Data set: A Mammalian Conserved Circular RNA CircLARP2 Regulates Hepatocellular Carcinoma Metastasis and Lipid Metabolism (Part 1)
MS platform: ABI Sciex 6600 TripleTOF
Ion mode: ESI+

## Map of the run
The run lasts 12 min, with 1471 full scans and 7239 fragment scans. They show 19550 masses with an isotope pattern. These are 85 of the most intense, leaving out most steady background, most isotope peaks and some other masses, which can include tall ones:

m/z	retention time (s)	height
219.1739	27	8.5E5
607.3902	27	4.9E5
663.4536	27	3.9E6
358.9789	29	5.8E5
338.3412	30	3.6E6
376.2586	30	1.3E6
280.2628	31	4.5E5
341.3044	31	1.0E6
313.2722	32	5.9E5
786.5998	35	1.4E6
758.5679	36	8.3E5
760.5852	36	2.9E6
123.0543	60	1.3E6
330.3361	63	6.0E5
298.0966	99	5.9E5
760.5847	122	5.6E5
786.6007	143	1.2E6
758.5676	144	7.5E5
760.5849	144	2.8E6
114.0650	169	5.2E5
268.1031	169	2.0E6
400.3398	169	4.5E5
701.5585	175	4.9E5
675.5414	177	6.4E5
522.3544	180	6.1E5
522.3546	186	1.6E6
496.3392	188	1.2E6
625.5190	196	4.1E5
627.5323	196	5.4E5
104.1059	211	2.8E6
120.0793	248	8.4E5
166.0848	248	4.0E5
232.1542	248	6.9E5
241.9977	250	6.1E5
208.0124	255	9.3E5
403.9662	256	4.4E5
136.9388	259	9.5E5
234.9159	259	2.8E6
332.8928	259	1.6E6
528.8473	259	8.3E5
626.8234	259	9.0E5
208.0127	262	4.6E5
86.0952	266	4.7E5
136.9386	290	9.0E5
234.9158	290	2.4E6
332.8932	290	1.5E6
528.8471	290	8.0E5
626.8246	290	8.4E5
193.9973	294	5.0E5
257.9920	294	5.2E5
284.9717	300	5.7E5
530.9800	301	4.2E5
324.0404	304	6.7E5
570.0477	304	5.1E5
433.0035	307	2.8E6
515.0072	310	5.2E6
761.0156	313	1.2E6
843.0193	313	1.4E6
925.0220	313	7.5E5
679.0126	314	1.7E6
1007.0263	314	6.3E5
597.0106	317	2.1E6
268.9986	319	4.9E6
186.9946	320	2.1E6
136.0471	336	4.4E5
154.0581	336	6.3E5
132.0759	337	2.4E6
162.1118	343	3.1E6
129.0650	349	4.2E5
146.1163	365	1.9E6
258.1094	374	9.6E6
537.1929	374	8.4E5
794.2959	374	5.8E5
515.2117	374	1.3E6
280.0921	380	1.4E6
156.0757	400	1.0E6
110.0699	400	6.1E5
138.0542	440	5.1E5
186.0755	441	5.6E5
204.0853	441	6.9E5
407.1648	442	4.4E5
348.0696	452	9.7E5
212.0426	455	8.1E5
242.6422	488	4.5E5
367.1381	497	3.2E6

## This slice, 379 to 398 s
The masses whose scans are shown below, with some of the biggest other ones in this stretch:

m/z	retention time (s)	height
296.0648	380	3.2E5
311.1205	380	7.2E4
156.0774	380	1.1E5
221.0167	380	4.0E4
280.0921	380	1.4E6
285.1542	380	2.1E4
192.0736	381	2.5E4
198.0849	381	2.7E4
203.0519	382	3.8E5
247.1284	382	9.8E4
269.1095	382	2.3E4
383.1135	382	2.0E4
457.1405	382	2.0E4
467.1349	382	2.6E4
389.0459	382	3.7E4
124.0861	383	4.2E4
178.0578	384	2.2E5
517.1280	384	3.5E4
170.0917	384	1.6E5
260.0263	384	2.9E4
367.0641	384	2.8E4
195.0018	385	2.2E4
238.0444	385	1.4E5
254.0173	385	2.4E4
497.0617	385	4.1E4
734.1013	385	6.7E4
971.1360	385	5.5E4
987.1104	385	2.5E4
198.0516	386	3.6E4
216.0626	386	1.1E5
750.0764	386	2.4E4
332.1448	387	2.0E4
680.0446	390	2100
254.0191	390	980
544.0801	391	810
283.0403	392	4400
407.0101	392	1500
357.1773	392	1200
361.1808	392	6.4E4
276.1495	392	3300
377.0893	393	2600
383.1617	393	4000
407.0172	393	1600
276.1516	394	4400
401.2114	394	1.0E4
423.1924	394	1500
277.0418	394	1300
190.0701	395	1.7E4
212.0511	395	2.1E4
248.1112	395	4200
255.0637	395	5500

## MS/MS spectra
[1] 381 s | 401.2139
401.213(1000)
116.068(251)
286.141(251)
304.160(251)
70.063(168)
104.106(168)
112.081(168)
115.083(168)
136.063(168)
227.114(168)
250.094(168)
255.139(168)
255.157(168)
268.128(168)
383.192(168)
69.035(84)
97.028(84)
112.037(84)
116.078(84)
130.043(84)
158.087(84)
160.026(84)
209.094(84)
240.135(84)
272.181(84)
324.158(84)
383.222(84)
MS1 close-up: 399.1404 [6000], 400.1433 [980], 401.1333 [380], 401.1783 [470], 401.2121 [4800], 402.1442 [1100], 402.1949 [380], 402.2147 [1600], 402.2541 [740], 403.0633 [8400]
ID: Ion C16H29N6O6+, likely [M+H]+ of C16H28N6O6; structure open. (p = 0.93). Class: Polypeptides. This scan alone may not settle the call.
Annotated peaks:
- 401.213 precursor
- 304.160 C11H22N5O5+ (C5H7NO lost)
- 286.141 C12H20N3O5+ (C4H9N3O lost)
- 268.128 C12H18N3O4+ (C4H11N3O2 lost)
- 255.157 C10H19N6O2+ (C6H10O4 lost)
- 255.139 C6H19N6O5+ (C10H10O lost)
- 240.135 C11H18N3O3+ (C5H11N3O3 lost)
- 227.114 C9H15N4O3+ (C7H14N2O3 lost)
- 209.094 C10H13N2O3+ (C6H16N4O3 lost)
- 136.063 C5H6N5+
- 97.028 C5H5O2+
- 69.035 C4H5O+

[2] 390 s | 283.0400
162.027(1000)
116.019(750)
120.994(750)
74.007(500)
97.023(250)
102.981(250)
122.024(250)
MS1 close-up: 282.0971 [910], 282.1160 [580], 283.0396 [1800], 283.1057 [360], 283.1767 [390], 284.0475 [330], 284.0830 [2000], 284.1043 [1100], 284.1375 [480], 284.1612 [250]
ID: [M+H]+ of C8H14N2O5S2; best candidate, uncertain: n-monoacetylcystine, CC(=O)NC(CSSCC(N)C(=O)O)C(=O)O.

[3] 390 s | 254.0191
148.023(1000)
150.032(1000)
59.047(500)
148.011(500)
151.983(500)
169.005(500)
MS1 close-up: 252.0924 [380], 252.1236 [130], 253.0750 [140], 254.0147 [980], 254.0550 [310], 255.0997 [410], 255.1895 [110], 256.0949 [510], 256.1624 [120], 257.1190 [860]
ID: The ion is C5H14KNO6P+. This ion alone may not settle the call.

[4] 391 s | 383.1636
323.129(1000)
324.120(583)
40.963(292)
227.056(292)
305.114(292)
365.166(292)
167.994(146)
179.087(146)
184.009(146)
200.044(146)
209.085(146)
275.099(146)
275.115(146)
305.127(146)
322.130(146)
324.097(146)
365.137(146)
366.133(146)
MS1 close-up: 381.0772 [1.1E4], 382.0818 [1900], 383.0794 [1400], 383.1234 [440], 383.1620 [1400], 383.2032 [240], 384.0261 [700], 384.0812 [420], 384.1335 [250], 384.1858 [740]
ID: The ion is C13H24N6NaO6+. This ion alone may not settle the call. Some main peaks are unassigned, so the spectrum may be mixed. The spectrum may be mixed.

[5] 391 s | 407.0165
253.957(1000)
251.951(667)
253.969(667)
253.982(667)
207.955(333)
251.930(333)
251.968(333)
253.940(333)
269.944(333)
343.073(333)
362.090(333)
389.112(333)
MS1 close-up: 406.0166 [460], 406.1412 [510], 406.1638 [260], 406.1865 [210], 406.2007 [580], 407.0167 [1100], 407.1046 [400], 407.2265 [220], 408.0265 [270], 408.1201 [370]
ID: Reads as inorganic or metal-containing ion. (p = 0.65)

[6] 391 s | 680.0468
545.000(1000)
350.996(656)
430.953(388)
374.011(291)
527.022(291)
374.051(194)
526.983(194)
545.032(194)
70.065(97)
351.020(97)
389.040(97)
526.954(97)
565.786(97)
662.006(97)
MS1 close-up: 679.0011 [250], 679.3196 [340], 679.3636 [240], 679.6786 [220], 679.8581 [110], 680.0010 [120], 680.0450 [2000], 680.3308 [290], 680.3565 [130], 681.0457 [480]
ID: Small ions: 70.065 C4H8N+. No formula scored well. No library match.

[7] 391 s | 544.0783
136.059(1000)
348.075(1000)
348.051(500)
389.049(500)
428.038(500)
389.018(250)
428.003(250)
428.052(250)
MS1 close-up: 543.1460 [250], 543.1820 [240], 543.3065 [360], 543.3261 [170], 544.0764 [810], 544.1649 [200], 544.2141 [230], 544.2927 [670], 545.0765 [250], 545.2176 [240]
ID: Candidate ion formulas, none certain: C21H22NO14S+ 0.13. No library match. The spectrum may be mixed.

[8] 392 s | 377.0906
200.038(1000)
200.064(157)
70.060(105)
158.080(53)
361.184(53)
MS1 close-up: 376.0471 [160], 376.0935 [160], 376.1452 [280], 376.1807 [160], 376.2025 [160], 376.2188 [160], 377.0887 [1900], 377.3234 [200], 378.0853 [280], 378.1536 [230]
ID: Candidate ion formulas, none certain: C16H17N4O5S+ 0.18. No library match.

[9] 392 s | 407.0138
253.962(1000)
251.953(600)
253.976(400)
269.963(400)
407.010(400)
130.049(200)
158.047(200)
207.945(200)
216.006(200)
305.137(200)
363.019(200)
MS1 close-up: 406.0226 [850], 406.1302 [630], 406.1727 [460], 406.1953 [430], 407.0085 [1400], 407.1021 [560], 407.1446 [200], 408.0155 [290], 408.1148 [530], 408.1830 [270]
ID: Reads as inorganic or metal-containing ion. (p = 0.65)

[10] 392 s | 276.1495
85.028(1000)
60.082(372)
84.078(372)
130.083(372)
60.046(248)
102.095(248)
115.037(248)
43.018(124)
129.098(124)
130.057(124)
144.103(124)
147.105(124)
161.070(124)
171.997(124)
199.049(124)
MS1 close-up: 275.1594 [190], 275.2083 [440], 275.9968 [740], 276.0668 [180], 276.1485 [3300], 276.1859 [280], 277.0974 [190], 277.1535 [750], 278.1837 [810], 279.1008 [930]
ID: Small ions: 60.082 C3H10N+, 43.018 C2H3O+. No formula scored well. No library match.

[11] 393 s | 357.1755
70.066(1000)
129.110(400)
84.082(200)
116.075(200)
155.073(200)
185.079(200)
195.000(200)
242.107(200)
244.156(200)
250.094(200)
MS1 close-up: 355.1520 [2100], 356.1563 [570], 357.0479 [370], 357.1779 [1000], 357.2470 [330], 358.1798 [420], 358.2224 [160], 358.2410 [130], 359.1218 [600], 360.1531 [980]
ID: Small ions: 84.082 C5H10N+, 70.066 C4H8N+. Commonly read as 84.082 (lysine or pipecolate immonium), 70.066 (proline immonium), though other structures fit. No formula scored well. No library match. The spectrum may be mixed.

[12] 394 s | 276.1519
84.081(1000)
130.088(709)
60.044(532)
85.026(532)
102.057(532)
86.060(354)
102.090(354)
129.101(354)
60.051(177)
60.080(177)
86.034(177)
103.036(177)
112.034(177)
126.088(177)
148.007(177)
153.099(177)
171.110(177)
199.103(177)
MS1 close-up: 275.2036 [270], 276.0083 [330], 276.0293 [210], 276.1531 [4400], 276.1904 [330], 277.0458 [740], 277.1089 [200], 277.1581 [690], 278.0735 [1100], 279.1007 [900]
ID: Small ions: 84.081 C5H10N+, 60.080 C3H10N+, 60.044 C2H6NO+. Commonly read as 84.081 (lysine or pipecolate immonium), though other structures fit. No formula scored well. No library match.

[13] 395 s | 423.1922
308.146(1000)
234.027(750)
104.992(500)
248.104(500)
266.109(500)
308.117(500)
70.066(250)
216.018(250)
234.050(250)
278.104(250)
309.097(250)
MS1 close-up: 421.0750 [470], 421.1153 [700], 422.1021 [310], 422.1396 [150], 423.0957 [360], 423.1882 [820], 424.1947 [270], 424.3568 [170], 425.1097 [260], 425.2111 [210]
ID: This mass peaks at the same time as that of scan 1, and the two masses fit one molecule, C16H28N6O6, as [M+H]+ there and [M+Na]+ here. Without that clue: Small ions: 70.066 C4H8N+. Commonly read as 70.066 (proline immonium), though other structures fit. No formula scored well. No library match. The spectrum may be mixed.

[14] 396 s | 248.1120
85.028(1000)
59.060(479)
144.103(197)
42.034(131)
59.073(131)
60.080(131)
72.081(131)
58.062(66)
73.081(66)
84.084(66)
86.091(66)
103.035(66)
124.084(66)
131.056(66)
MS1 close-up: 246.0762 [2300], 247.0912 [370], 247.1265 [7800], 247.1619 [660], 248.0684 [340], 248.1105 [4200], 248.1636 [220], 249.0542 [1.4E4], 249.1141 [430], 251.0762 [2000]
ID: Level 3: CAR 3:1;O2 | C10H17NO6 | [M+H]+. Only the carbons, unsaturation and extra oxygens of the chain are known.
Annotated peaks:
- 85.028 C4H5O2+ (C6H13NO4 lost)
- 72.081 C4H10N+ (C6H8O6 lost)
- 60.080 C3H10N+ (C7H8O6 lost)
- 42.034 C2H4N+

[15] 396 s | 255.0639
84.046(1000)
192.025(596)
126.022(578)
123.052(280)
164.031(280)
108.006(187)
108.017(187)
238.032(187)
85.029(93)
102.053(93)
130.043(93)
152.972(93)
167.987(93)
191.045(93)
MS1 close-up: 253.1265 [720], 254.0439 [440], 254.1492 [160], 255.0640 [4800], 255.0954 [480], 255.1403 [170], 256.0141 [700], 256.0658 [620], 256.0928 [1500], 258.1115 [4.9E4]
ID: Ion C7H15N2O6S+, likely [M+H]+ of C7H14N2O6S; structure open.

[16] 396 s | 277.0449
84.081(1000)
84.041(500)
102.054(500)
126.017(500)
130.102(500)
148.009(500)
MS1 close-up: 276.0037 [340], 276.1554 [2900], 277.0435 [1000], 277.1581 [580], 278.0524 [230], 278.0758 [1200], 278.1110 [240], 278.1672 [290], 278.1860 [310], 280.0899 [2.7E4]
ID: Ion C7H14N2NaO6S+, likely [M+Na]+ of C7H14N2O6S; structure open. (p = 0.92). Class: Carboxylic acids and derivatives. This ion alone may not settle the call.
Annotated peaks:
- 102.054 C4H8NO2+ (C3H6NNaO4S lost)
- 84.081 C5H10N+ (C2H4NNaO6S lost)
- 84.041 C2H7NNaO+ (C5H7NO5S lost)

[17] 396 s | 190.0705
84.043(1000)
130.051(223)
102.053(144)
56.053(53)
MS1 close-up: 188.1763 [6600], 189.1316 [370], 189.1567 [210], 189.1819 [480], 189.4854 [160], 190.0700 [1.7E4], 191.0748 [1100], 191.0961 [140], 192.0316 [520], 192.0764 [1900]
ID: Neutral formula C7H11NO5 ([M+H]+); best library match N-acetyl-dl-glutamic acid, SMILES CC(O)=NC(CCC(=O)O)C(=O)O. Class: Organic acids and derivatives / Carboxylic acids and derivatives.
Annotated peaks:
- 130.051 C5H8NO3+ (piece *CC(N=C(C)O)C(=O)O)
- 84.043 C4H6NO+ (C3H6O4 lost)

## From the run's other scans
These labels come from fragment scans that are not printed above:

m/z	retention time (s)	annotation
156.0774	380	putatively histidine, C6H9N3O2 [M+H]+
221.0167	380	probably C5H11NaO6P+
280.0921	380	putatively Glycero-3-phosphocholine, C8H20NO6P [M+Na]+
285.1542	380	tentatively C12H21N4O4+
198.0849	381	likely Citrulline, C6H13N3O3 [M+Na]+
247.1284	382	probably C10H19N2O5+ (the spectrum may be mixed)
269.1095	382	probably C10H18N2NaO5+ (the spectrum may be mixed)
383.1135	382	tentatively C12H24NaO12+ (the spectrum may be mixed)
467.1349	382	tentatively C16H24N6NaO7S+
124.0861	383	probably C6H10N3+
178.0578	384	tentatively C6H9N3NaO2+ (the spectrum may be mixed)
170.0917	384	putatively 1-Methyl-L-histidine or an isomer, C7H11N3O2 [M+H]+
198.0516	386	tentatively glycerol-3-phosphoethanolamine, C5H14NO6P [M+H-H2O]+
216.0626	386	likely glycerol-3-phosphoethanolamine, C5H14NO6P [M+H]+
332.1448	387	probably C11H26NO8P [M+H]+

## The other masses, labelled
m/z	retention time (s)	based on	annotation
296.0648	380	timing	probably [M+K]+ of the molecule that gives 280.0921 (putatively Glycero-3-phosphocholine)
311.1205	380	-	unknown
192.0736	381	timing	probably [M+Na]+ of the molecule that gives 170.0917 (putatively 1-Methyl-L-histidine or an isomer)
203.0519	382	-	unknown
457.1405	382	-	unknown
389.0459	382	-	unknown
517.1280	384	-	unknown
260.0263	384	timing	probably [M+2Na-H]+ of the molecule that gives 216.0626 (likely glycerol-3-phosphoethanolamine)
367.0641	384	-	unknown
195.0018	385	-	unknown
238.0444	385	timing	probably [M+Na]+ of the molecule that gives 216.0626 (likely glycerol-3-phosphoethanolamine)
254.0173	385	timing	probably [M+K]+ of the molecule that gives 216.0626 (likely glycerol-3-phosphoethanolamine)
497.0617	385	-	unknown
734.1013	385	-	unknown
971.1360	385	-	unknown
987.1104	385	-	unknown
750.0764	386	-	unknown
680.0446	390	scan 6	unknown
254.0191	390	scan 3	probably C5H14KNO6P+
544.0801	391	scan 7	unknown
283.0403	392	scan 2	tentatively n-monoacetylcystine, C8H14N2O5S2 [M+H]+
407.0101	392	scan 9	probably an inorganic or metal-containing ion
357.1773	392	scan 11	unknown
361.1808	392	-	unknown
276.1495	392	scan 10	unknown
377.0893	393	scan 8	unknown
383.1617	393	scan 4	probably C13H24N6NaO6+ (the spectrum may be mixed)
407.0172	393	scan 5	probably an inorganic or metal-containing ion
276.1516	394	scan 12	unknown
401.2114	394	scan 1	probably C16H28N6O6 [M+H]+
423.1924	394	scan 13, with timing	probably [M+Na]+ of the molecule that gives 401.2114 (C16H28N6O6)
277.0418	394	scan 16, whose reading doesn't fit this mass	unknown
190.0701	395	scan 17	putatively N-acetyl-dl-glutamic acid, C7H11NO5 [M+H]+
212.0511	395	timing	probably [M+Na]+ of the molecule that gives 190.0701 (putatively N-acetyl-dl-glutamic acid)
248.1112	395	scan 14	CAR 3:1;O2, C10H17NO6 [M+H]+
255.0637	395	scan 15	probably C7H14N2O6S [M+H]+

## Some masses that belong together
- At 380 s, 2 masses probably come from one molecule, putatively Glycero-3-phosphocholine (C8H20NO6P): 280.0921 [M+Na]+ and 296.0648 [M+K]+.
- At 384 s, 2 masses probably come from one molecule, putatively 1-Methyl-L-histidine or an isomer (C7H11N3O2): 170.0917 [M+H]+ and 192.0736 [M+Na]+.
- At 386 s, 4 masses probably come from one molecule, likely glycerol-3-phosphoethanolamine (C5H14NO6P): 216.0626 [M+H]+, 238.0444 [M+Na]+, 254.0173 [M+K]+ and 260.0263 [M+2Na-H]+.
- At 394 s, 2 masses probably come from one molecule, C16H28N6O6: 401.2114 [M+H]+ and 423.1924 [M+Na]+.
- At 395 s, 2 masses probably come from one molecule, putatively N-acetyl-dl-glutamic acid (C7H11NO5): 190.0701 [M+H]+ and 212.0511 [M+Na]+.